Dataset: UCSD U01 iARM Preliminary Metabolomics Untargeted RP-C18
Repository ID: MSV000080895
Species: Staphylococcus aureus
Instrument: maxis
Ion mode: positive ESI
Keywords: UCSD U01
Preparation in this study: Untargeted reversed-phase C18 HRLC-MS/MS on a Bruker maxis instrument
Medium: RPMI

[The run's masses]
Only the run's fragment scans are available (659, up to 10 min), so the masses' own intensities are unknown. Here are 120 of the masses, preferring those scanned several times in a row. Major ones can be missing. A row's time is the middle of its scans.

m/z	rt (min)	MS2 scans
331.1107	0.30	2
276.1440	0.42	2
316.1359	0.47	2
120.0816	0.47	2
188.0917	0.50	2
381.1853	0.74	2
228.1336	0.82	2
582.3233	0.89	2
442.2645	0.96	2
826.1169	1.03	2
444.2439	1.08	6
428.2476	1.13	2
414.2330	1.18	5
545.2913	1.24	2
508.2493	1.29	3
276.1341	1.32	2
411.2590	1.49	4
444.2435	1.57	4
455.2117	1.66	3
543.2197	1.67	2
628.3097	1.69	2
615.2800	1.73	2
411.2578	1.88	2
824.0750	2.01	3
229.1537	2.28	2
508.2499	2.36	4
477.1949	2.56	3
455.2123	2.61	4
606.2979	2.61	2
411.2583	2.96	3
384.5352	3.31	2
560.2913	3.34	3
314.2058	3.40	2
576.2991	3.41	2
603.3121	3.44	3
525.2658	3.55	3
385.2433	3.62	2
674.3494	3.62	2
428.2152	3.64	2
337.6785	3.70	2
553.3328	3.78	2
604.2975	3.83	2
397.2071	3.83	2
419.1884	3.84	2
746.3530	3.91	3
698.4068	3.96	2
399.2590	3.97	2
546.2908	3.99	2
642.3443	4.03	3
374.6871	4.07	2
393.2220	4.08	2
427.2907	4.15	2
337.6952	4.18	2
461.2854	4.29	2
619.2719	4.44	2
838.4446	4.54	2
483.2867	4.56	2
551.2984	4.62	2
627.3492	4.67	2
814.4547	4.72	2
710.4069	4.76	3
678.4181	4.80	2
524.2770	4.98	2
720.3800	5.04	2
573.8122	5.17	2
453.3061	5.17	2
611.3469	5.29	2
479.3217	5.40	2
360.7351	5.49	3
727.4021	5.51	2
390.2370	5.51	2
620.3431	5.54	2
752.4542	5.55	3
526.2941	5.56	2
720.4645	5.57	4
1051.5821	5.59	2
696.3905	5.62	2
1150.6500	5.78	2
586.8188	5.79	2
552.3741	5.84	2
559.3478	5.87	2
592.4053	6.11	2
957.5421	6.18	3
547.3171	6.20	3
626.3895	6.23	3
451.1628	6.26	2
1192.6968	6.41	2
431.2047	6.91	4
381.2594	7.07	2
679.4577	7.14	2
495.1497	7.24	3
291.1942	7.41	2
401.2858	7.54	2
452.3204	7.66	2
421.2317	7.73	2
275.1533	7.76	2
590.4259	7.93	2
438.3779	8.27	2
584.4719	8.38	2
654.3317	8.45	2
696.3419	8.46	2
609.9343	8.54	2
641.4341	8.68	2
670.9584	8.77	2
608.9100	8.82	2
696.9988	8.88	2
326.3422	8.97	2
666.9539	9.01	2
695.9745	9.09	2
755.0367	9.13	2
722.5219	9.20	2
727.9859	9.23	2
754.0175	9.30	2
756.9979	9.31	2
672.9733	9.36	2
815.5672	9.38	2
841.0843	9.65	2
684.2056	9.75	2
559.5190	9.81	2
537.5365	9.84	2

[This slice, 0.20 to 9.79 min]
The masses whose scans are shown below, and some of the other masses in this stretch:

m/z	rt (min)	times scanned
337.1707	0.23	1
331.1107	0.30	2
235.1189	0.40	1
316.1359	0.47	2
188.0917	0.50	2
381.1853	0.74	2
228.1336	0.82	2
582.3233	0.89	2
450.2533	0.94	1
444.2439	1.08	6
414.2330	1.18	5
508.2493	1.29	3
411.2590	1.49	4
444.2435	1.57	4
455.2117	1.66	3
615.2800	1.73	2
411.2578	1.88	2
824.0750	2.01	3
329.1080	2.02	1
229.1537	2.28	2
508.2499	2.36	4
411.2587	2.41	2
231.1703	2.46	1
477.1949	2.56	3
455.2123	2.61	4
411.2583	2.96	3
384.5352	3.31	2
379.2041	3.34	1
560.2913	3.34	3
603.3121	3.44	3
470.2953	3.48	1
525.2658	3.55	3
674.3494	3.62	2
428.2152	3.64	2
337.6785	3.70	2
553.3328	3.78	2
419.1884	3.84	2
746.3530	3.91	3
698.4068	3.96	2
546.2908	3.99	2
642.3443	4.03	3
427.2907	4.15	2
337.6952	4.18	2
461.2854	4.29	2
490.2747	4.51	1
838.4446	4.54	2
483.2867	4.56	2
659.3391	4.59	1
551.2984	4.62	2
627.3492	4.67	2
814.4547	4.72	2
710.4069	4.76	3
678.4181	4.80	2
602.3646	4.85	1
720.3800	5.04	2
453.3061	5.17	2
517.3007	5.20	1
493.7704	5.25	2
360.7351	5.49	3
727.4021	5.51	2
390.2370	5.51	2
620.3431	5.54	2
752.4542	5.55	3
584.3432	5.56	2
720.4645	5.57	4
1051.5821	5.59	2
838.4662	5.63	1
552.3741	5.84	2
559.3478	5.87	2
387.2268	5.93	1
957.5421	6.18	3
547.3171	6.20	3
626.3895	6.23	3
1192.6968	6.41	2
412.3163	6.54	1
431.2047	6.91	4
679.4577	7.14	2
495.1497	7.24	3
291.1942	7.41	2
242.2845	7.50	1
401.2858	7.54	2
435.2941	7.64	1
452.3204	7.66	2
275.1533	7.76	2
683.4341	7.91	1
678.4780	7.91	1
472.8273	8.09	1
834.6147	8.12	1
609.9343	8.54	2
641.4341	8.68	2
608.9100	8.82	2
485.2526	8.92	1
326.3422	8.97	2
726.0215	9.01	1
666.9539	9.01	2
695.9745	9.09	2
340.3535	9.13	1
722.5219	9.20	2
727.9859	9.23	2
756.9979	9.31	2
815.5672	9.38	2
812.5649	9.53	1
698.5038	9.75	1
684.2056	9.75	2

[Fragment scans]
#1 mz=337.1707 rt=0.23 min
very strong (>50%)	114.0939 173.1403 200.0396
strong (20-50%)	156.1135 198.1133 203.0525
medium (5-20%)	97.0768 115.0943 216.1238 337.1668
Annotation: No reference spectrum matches. Formula: undetermined.

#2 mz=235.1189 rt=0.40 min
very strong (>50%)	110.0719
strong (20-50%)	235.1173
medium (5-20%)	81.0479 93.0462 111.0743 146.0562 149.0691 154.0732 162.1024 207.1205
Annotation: [M+H]+ of C11H14N4O2, probably Cyclo(his-pro), O=C1C(Cc2cnc[nH]2)N=C(O)C2CCCN12. Class: Carboxylic acids and derivatives.
Peak formulas, by exact mass:
- 93.0462 C5H5N2+
- 110.0719 C5H8N3+ histidine immonium
- 162.1024 C9H12N3+ (loss of C2H3NO2)
- 235.1173 precursor
Candidates for C11H14N4O2 [M+H]+, with the chance of each:
- Cyclo(his-pro), O=C1C(Cc2cnc[nH]2)N=C(O)C2CCCN12 0.86
- none of these 0.14

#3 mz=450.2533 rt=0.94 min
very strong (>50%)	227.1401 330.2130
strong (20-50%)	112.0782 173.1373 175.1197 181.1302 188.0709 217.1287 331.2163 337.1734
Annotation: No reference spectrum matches. Formula: undetermined.

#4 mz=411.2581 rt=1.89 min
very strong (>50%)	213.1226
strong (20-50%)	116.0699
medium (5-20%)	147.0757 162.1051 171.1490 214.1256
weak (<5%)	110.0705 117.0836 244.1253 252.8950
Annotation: Ion formula probably C20H35N4O5+.
Peak formulas, by exact mass:
- 110.0705 C5H8N3+
- 116.0699 C5H10NO2+
- 147.0757 C5H11N2O3+
- 171.1490 C9H19N2O+
Candidates for C20H34N4O5 [M+H]+, with the chance of each:
- CC(C)C(N)C(=O)NC(C(=O)N1CCCC1C(=O)N1CCCC1C(=O)O)C(C)C 0.48
- none of these 0.52

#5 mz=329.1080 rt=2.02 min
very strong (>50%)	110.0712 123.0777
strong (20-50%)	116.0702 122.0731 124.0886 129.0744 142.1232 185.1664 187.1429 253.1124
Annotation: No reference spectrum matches. Formula: undetermined. Fragments with one fitting formula: 116.0702 C5H10NO2+.

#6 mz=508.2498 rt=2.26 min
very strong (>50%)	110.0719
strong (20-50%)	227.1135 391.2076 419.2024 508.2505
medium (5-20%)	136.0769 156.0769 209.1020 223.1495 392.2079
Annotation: C22H34N7O7+; most likely C22H33N7O7 as [M+H]+. No structure assigned. Class: Polypeptides.
Peak formulas, by exact mass:
- 110.0719 C5H8N3+
- 136.0769 C8H10NO+
- 156.0769 C6H10N3O2+
- 223.1495 C17H19+
- 419.2024 C19H27N6O5+ (loss of C3H7NO2)
- 508.2505 precursor
Candidates for C22H33N7O7 [M+H]+, with the chance of each:
- CCC(C)C(NC(=O)CNC(=O)C1CCC(=O)N1)C(=O)NC(Cc1cnc[nH]1)C(=O)NC(C)C(=O)O (in silico) 0.21
- none of these 0.79

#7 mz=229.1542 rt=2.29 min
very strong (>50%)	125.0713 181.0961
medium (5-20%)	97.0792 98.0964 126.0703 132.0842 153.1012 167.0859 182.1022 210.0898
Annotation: Ion formula probably C11H21N2O3+. Possibly formed in the source.
Peak formulas, by exact mass:
- 98.0964 C6H12N+
- 125.0713 C6H9N2O+
- 153.1012 C8H13N2O+ (loss of C3H8O2)
- 181.0961 C9H13N2O2+

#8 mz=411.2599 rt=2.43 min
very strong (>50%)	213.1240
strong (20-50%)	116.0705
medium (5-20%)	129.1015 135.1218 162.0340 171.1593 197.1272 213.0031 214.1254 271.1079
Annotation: [M+H]+ of C20H34N4O5; a weak lead is CC(C)C(N)C(=O)NC(C(=O)N1CCCC1C(=O)N1CCCC1C(=O)O)C(C)C or something close to it. This scan alone may not settle the call.
Peak formulas, by exact mass:
- 116.0705 C5H10NO2+
- 129.1015 C6H13N2O+
- 171.1593 C8H19N4+
- 213.1240 C10H17N2O3+

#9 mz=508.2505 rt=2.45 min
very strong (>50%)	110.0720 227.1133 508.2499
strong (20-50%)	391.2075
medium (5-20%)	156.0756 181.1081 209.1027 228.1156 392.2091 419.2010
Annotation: C22H34N7O7+; most likely C22H33N7O7 as [M+H]+. No structure assigned.
Peak formulas, by exact mass:
- 110.0720 C5H8N3+
- 419.2010 C19H27N6O5+ (loss of C3H7NO2)
- 508.2499 precursor

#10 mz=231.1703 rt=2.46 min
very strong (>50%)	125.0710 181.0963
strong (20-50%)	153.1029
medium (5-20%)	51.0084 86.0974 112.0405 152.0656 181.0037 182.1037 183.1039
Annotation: Ion formula probably C11H23N2O3+. This spectrum alone may not be enough to confirm it. Some main peaks are unassigned, so the spectrum may be mixed.

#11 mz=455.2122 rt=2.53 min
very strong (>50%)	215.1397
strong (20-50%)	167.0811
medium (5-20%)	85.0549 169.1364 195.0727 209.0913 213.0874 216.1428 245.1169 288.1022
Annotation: C20H31N4O8+; most likely C20H30N4O8 as [M+H]+. No structure assigned. This scan alone may not settle the call.
Peak formulas, by exact mass:
- 167.0811 C8H11N2O2+
- 195.0727 C4H11N4O5+
- 209.0913 C10H13N2O3+
- 213.0874 C9H13N2O4+
- 215.1397 C10H19N2O3+
Candidates for C20H30N4O8 [M+H]+, with the chance of each:
- CC(C)C(NC(=O)C1CCCN1C(=O)C(CCC(=O)O)NC(=O)C1CCC(=O)N1)C(=O)O (in silico) 0.13
- none of these 0.87

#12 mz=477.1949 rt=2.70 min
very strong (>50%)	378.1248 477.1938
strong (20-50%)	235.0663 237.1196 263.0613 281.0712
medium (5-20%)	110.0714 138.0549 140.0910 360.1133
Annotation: Comes out with scan 11, and the two masses fit one molecule, C20H30N4O8, as [M+H]+ there and [M+Na]+ here. That would make the ion C20H30N4NaO8+.
Peak formulas, by exact mass:
- 110.0714 C5H8N3+
- 360.1133 C18H18NO7+
- 378.1248 C15H21N3NaO7+ (loss of C5H9NO)
- 477.1938 precursor
Candidates for C20H30N4O8 [M+Na]+, with the chance of each:
- CC(C)C(NC(=O)C1CCCN1C(=O)C(CCC(=O)O)NC(=O)C1CCC(=O)N1)C(=O)O (in silico) 0.15
- none of these 0.85

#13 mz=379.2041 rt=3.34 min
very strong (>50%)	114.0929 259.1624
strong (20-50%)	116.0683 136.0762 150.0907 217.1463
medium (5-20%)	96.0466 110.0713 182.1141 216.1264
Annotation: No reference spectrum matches. Formula: undetermined. Fragments with one fitting formula: 96.0466 C5H6NO+.

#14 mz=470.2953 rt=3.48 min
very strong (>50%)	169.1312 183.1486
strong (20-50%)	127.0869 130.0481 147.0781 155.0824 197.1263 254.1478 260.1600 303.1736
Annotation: C22H40N5O6+; most likely C22H39N5O6 as [M+H]+. No structure assigned. Class: Polypeptides. This scan alone may not settle the call.
Peak formulas, by exact mass:
- 127.0869 C6H11N2O+
- 147.0781 C5H11N2O3+
- 155.0824 C7H11N2O2+
- 197.1263 C5H17N4O4+
- 254.1478 C7H20N5O5+
- 260.1600 C11H22N3O4+

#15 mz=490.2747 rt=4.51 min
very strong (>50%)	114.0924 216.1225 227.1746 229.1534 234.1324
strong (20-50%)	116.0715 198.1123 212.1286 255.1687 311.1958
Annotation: C22H40N3O9+; most likely C22H39N3O9 as [M+H]+. No structure assigned.
Peak formulas, by exact mass:
- 114.0924 C6H12NO+
- 116.0715 C5H10NO2+
- 198.1123 C10H16NO3+
- 212.1286 C11H18NO3+
- 216.1225 C10H18NO4+
- 227.1746 C12H23N2O2+
- 229.1534 C11H21N2O3+
- 234.1324 C10H20NO5+
- 255.1687 C13H23N2O3+
- 311.1958 C16H27N2O4+
Candidates for C22H39N3O9 [M+H]+, with the chance of each:
- CC(C)CC(NC(=O)C(NCC(=O)C(O)C(O)C(O)CO)C(C)C)C(=O)N1CCCC1C(=O)O (in silico) 0.07
- CCC(C)C(NC(=O)C(NCC(=O)C(O)C(O)C(O)CO)C(C)C)C(=O)N1CCCC1C(=O)O (in silico) 0.04
- none of these 0.89

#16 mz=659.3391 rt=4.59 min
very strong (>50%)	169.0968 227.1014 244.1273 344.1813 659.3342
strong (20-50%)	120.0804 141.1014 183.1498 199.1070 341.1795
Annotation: C32H47N6O9+; most likely C32H46N6O9 as [M+H]+. No structure assigned.
Peak formulas, by exact mass:
- 120.0804 C8H10N+
- 169.0968 C8H13N2O2+
- 183.1498 C10H19N2O+
Candidates for C32H46N6O9 [M+H]+, with the chance of each:
- CC(N)C(=O)N1CCCC1C(=O)NC(Cc1ccccc1)C(=O)N1CCCC1C(=O)NC(CCC(=O)O)C(=O)NC(C(=O)O)C(C)C (in silico) 0.13
- none of these 0.87

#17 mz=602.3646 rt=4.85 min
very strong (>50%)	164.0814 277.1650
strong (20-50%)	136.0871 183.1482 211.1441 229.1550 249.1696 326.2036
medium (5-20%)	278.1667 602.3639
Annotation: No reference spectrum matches. Formula: undetermined.

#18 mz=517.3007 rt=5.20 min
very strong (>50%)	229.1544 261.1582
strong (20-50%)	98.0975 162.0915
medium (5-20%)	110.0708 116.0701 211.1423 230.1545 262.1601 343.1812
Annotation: C27H41N4O6+; most likely C27H40N4O6 as [M+H]+. No structure assigned.
Peak formulas, by exact mass:
- 98.0975 C6H12N+
- 110.0708 C5H8N3+
- 116.0701 C5H10NO2+
- 162.0915 C10H12NO+
- 211.1423 C6H19N4O4+
- 229.1544 C11H21N2O3+
- 230.1545 C15H20NO+
- 343.1812 C18H23N4O3+

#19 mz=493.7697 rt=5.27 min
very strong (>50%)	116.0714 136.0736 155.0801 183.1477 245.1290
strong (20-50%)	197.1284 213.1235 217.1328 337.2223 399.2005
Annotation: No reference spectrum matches. Formula: undetermined. Fragments with one fitting formula: 116.0714 C5H10NO2+.

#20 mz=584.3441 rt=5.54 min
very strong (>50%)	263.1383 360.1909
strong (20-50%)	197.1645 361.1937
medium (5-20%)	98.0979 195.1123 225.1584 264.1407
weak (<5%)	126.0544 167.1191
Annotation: C31H46N5O6+; most likely C31H45N5O6 as [M+H]+. No structure assigned. Class: Polypeptides.
Peak formulas, by exact mass:
- 98.0979 C6H12N+
- 126.0544 C6H8NO2+
- 167.1191 C9H15N2O+
- 195.1123 C10H15N2O2+
- 197.1645 C11H21N2O+

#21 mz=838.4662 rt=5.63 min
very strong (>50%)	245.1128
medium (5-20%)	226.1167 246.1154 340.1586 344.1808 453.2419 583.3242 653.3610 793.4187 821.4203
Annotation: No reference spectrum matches. Formula: undetermined.

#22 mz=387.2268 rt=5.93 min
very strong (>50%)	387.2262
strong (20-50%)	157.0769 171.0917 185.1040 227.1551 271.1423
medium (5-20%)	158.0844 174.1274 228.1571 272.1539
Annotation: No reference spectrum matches. Formula: undetermined.

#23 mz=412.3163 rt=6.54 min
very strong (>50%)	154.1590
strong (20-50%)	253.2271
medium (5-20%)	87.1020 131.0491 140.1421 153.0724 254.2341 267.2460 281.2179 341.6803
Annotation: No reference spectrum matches. Candidate ion formulas, none certain: C22H42N3O4+ 0.11. Fragments with one fitting formula: 154.1590 C10H20N+, 140.1421 C9H18N+.

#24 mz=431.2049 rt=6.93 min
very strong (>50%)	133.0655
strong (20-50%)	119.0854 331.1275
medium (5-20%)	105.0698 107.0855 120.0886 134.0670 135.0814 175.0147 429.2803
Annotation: Composition C24H31O7+; not identified further.
Peak formulas, by exact mass:
- 105.0698 C8H9+
- 107.0855 C8H11+
- 119.0854 C9H11+
- 133.0655 C9H9O+
- 135.0814 C9H11O+

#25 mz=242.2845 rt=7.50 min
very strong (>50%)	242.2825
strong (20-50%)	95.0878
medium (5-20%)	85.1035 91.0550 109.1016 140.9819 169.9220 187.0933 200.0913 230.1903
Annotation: Ion formula probably C16H36N+. This scan alone may not settle the call. Some main peaks are unassigned, so the spectrum may be mixed.

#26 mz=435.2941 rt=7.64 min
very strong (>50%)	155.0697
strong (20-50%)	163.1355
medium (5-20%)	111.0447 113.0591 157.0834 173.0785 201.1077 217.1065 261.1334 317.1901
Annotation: [M+H]+ of C22H42O8; a weak lead is Bis[2-(2-butoxyethoxy)ethyl] hexandioate, CCCCOCCOCCOC(=O)CCCCC(=O)OCCOCCOCCCC or something close to it.
Peak formulas, by exact mass:
- 111.0447 C6H7O2+
- 113.0591 C6H9O2+
- 155.0697 C8H11O3+
- 217.1065 C10H17O5+
- 261.1334 C12H21O6+
Candidates for C22H42O8 [M+H]+, with the chance of each:
- Bis[2-(2-butoxyethoxy)ethyl] hexandioate, CCCCOCCOCCOC(=O)CCCCC(=O)OCCOCCOCCCC 0.42
- bis[2-(4-ethoxybutoxy)ethyl] hexanedioate, CCOCCCCOCCOC(=O)CCCCC(=O)OCCOCCCCOCC 0.05
- CCCCCCCCCCCC(=O)OCC(O)C1OCC(OCCO)C1OCCO 0.04
- none of these 0.49

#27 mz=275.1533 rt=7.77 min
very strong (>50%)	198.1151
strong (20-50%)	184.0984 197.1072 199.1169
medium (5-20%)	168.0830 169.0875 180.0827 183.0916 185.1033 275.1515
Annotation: C19H19N2+; most likely C19H18N2 as [M+H]+. No structure assigned. Class: Benzene and substituted derivatives.
Peak formulas, by exact mass:
- 168.0830 C12H10N+
- 180.0827 C13H10N+ (loss of C6H9N)
- 183.0916 C12H11N2+ (loss of C7H8)
- 197.1072 C13H13N2+ (loss of C6H6)
Candidates for C19H18N2 [M+H]+, with the chance of each:
- PTPD, Cc1ccccc1Nc1ccc(Nc2ccccc2)cc1 0.21
- 4-N-(3-methylphenyl)-1-N-phenylbenzene-1,4-diamine, Cc1cccc(Nc2ccc(Nc3ccccc3)cc2)c1 0.12
- 4-N-(4-methylphenyl)-1-N-phenylbenzene-1,4-diamine, Cc1ccc(Nc2ccc(Nc3ccccc3)cc2)cc1 0.10
- none of these 0.57

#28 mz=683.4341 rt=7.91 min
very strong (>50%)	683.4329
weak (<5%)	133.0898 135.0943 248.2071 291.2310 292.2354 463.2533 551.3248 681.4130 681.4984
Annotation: C35H64NaO11+; most likely C35H64O11 as [M+Na]+. No structure assigned. Another ion of the same compound would help confirm this.
Peak formulas, by exact mass:
- 551.3248 C28H48NaO9+
- 683.4329 precursor

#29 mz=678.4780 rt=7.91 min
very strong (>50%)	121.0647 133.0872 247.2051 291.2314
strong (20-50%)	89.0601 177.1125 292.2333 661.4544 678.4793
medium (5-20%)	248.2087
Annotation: Appears at about the same time as scan 28, and the two masses fit one molecule, C35H64O11, as [M+Na]+ there and [M+NH4]+ here. [M+NH4]+ of C35H64O11; a weak lead is CCCCCCCCCc1ccc(OCCOCCOCCOCCOCCOCCOCCOCCOCCOCCO)cc1 or something close to it.
Peak formulas, by exact mass:
- 89.0601 C4H9O2+
- 121.0647 C8H9O+
- 133.0872 C6H13O3+
- 177.1125 C8H17O4+
- 247.2051 C17H27O+
- 291.2314 C19H31O2+
- 661.4544 C35H65O11+ (loss of NH3)
- 678.4793 precursor
Candidates for C35H64O11 [M+NH4]+, with the chance of each:
- CCCCCCCCCc1ccc(OCCOCCOCCOCCOCCOCCOCCOCCOCCOCCO)cc1 0.27
- CCCCCCC(C)(C)c1ccc(OCCOCCOCCOCCOCCOCCOCCOCCOCCOCCO)cc1 0.16
- CC(C)CC(C)CC(C)c1ccc(OCCOCCOCCOCCOCCOCCOCCOCCOCCOCCO)cc1 0.04
- none of these 0.53

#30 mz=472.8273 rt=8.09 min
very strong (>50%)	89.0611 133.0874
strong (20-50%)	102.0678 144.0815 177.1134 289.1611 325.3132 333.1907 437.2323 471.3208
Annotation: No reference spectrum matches. Formula: undetermined. Fragments with one fitting formula: 89.0611 C4H9O2+.

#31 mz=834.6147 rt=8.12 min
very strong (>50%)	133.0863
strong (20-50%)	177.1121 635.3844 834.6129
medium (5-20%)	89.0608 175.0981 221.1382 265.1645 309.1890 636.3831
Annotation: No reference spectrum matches. Formula: undetermined. Fragments with one fitting formula: 89.0608 C4H9O2+.

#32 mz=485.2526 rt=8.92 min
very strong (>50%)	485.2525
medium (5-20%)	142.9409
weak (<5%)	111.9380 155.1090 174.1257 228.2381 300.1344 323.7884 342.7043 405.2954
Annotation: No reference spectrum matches. Formula: undetermined. Fragments with one fitting formula: 155.1090 C9H15O2+.

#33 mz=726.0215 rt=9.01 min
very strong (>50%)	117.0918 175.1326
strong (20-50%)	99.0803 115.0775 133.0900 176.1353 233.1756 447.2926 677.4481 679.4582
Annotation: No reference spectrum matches. Formula: undetermined. Fragments with one fitting formula: 115.0775 C6H11O2+.

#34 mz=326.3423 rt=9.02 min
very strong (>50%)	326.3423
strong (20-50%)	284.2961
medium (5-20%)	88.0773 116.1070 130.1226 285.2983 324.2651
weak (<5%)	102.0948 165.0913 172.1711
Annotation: Composition C21H44NO+; not identified further.
Peak formulas, by exact mass:
- 88.0773 C4H10NO+
- 116.1070 C6H14NO+
- 130.1226 C7H16NO+
- 172.1711 C10H22NO+
- 284.2961 C18H38NO+ (loss of C3H6)
- 326.3423 precursor
Candidates for C21H43NO [M+H]+, with the chance of each:
- N-propyloctadecanamide, CCCCCCCCCCCCCCCCCC(=O)NCCC 0.38
- N-propan-2-yloctadecanamide, CCCCCCCCCCCCCCCCCC(=O)NC(C)C 0.04
- none of these 0.58

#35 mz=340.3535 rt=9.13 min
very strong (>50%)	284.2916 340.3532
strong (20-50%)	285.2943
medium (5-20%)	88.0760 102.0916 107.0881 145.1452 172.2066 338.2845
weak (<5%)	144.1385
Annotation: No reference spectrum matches. Formula: undetermined. Mass differences fit C4H8 to 284.2916. Fragments with one fitting formula: 88.0760 C4H10NO+.

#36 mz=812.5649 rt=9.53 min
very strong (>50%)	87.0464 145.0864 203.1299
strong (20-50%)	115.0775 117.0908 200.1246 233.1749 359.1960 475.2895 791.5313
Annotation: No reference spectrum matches. Formula: undetermined. Fragments with one fitting formula: 115.0775 C6H11O2+.

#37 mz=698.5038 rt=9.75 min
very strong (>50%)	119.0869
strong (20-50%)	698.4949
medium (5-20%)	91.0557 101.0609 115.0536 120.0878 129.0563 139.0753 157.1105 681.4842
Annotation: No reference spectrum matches. Formula: undetermined. Mass differences fit NH3 to 681.4842.

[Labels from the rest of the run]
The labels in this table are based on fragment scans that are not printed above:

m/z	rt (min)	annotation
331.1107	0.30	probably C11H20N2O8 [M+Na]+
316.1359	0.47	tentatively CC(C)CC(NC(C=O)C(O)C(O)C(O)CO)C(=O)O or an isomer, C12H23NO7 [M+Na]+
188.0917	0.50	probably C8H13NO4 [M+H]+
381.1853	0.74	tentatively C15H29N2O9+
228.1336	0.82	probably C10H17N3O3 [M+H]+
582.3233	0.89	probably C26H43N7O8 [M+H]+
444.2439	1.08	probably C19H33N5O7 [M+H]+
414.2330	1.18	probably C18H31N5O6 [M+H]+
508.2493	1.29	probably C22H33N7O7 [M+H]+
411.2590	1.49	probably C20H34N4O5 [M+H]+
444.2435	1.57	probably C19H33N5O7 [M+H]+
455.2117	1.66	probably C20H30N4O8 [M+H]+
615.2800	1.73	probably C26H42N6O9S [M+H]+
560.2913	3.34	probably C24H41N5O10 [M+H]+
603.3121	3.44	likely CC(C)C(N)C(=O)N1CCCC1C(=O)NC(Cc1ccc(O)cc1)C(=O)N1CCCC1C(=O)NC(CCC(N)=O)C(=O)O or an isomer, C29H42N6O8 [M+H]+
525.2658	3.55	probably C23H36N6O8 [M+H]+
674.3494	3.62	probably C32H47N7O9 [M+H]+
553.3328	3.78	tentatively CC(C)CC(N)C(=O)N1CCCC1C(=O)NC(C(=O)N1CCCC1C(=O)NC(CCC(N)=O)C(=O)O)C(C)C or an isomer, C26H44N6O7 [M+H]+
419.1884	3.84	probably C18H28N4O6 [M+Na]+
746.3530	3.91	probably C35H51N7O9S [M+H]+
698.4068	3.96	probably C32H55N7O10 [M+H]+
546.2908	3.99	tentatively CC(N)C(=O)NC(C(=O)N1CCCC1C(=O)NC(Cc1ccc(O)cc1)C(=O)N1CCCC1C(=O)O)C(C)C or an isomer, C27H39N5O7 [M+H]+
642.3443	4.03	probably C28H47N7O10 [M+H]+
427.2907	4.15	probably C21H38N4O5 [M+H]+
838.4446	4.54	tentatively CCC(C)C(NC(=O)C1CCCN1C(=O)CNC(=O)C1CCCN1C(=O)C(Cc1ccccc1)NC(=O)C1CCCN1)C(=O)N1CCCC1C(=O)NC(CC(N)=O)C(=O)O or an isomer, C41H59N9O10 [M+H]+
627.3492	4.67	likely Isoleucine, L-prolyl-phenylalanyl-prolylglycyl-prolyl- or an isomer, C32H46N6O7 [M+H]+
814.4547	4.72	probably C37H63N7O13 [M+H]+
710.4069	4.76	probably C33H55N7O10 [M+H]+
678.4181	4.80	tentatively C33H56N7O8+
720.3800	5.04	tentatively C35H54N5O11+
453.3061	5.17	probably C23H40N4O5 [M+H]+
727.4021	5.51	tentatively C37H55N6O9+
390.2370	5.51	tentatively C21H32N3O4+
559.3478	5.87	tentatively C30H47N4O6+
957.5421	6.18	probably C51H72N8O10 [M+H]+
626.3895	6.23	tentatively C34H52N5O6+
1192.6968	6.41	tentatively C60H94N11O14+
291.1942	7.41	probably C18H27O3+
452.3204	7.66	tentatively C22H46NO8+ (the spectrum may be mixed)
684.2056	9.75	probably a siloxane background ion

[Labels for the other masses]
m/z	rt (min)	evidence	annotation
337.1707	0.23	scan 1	unknown
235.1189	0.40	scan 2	likely Cyclo(his-pro), C11H14N4O2 [M+H]+
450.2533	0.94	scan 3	unknown
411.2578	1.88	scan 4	tentatively C20H35N4O5+
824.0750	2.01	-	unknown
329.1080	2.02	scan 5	unknown
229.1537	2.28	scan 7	tentatively C11H21N2O3+
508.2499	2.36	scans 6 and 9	probably C22H33N7O7 [M+H]+
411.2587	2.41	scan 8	tentatively CC(C)C(N)C(=O)NC(C(=O)N1CCCC1C(=O)N1CCCC1C(=O)O)C(C)C or an isomer, C20H34N4O5 [M+H]+
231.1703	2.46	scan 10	tentatively C11H23N2O3+ (the spectrum may be mixed)
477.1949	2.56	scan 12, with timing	probably [M+Na]+ of the molecule that gives 455.2123 (C20H30N4O8)
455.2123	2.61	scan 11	probably C20H30N4O8 [M+H]+
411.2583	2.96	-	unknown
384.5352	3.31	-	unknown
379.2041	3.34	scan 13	unknown
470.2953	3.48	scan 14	probably C22H39N5O6 [M+H]+
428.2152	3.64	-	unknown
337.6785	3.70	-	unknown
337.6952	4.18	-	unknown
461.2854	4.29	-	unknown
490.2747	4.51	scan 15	probably C22H39N3O9 [M+H]+
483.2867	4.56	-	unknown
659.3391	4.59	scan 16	probably C32H46N6O9 [M+H]+
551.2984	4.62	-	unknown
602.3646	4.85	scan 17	unknown
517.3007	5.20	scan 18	probably C27H40N4O6 [M+H]+
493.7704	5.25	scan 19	unknown
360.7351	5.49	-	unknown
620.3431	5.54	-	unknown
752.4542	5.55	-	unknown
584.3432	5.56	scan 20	probably C31H45N5O6 [M+H]+
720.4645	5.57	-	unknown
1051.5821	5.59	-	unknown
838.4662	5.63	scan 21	unknown
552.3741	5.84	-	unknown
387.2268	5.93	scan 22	unknown
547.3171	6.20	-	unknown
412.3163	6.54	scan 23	unknown
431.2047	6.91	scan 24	C24H31O7+
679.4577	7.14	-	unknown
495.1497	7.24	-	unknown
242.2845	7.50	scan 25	tentatively C16H36N+ (the spectrum may be mixed)
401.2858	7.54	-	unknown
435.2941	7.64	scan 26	tentatively Bis[2-(2-butoxyethoxy)ethyl] hexandioate or an isomer, C22H42O8 [M+H]+, usually a lab contaminant
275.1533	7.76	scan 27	probably C19H18N2 [M+H]+
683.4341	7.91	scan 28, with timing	probably [M+Na]+ of the molecule that gives 678.4780 (C35H64O11), usually a lab contaminant
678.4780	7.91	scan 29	tentatively CCCCCCCCCc1ccc(OCCOCCOCCOCCOCCOCCOCCOCCOCCOCCO)cc1 or an isomer, C35H64O11 [M+NH4]+, usually a lab contaminant
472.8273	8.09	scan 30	unknown
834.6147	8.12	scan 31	unknown
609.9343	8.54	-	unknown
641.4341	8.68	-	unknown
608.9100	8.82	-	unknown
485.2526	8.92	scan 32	unknown
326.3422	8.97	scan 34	C21H44NO+
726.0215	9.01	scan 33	unknown
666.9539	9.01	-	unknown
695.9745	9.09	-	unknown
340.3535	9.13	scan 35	unknown
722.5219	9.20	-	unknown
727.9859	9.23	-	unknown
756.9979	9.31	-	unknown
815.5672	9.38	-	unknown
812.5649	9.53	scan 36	unknown
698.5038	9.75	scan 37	unknown

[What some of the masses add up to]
- At 2.61 min, 2 masses probably come from one molecule, C20H30N4O8: 455.2123 [M+H]+ and 477.1949 [M+Na]+.
- At 7.91 min, 2 masses probably come from one molecule, tentatively CCCCCCCCCc1ccc(OCCOCCOCCOCCOCCOCCOCCOCCOCCOCCO)cc1 or an isomer (C35H64O11), usually a lab contaminant: 678.4780 [M+NH4]+ and 683.4341 [M+Na]+.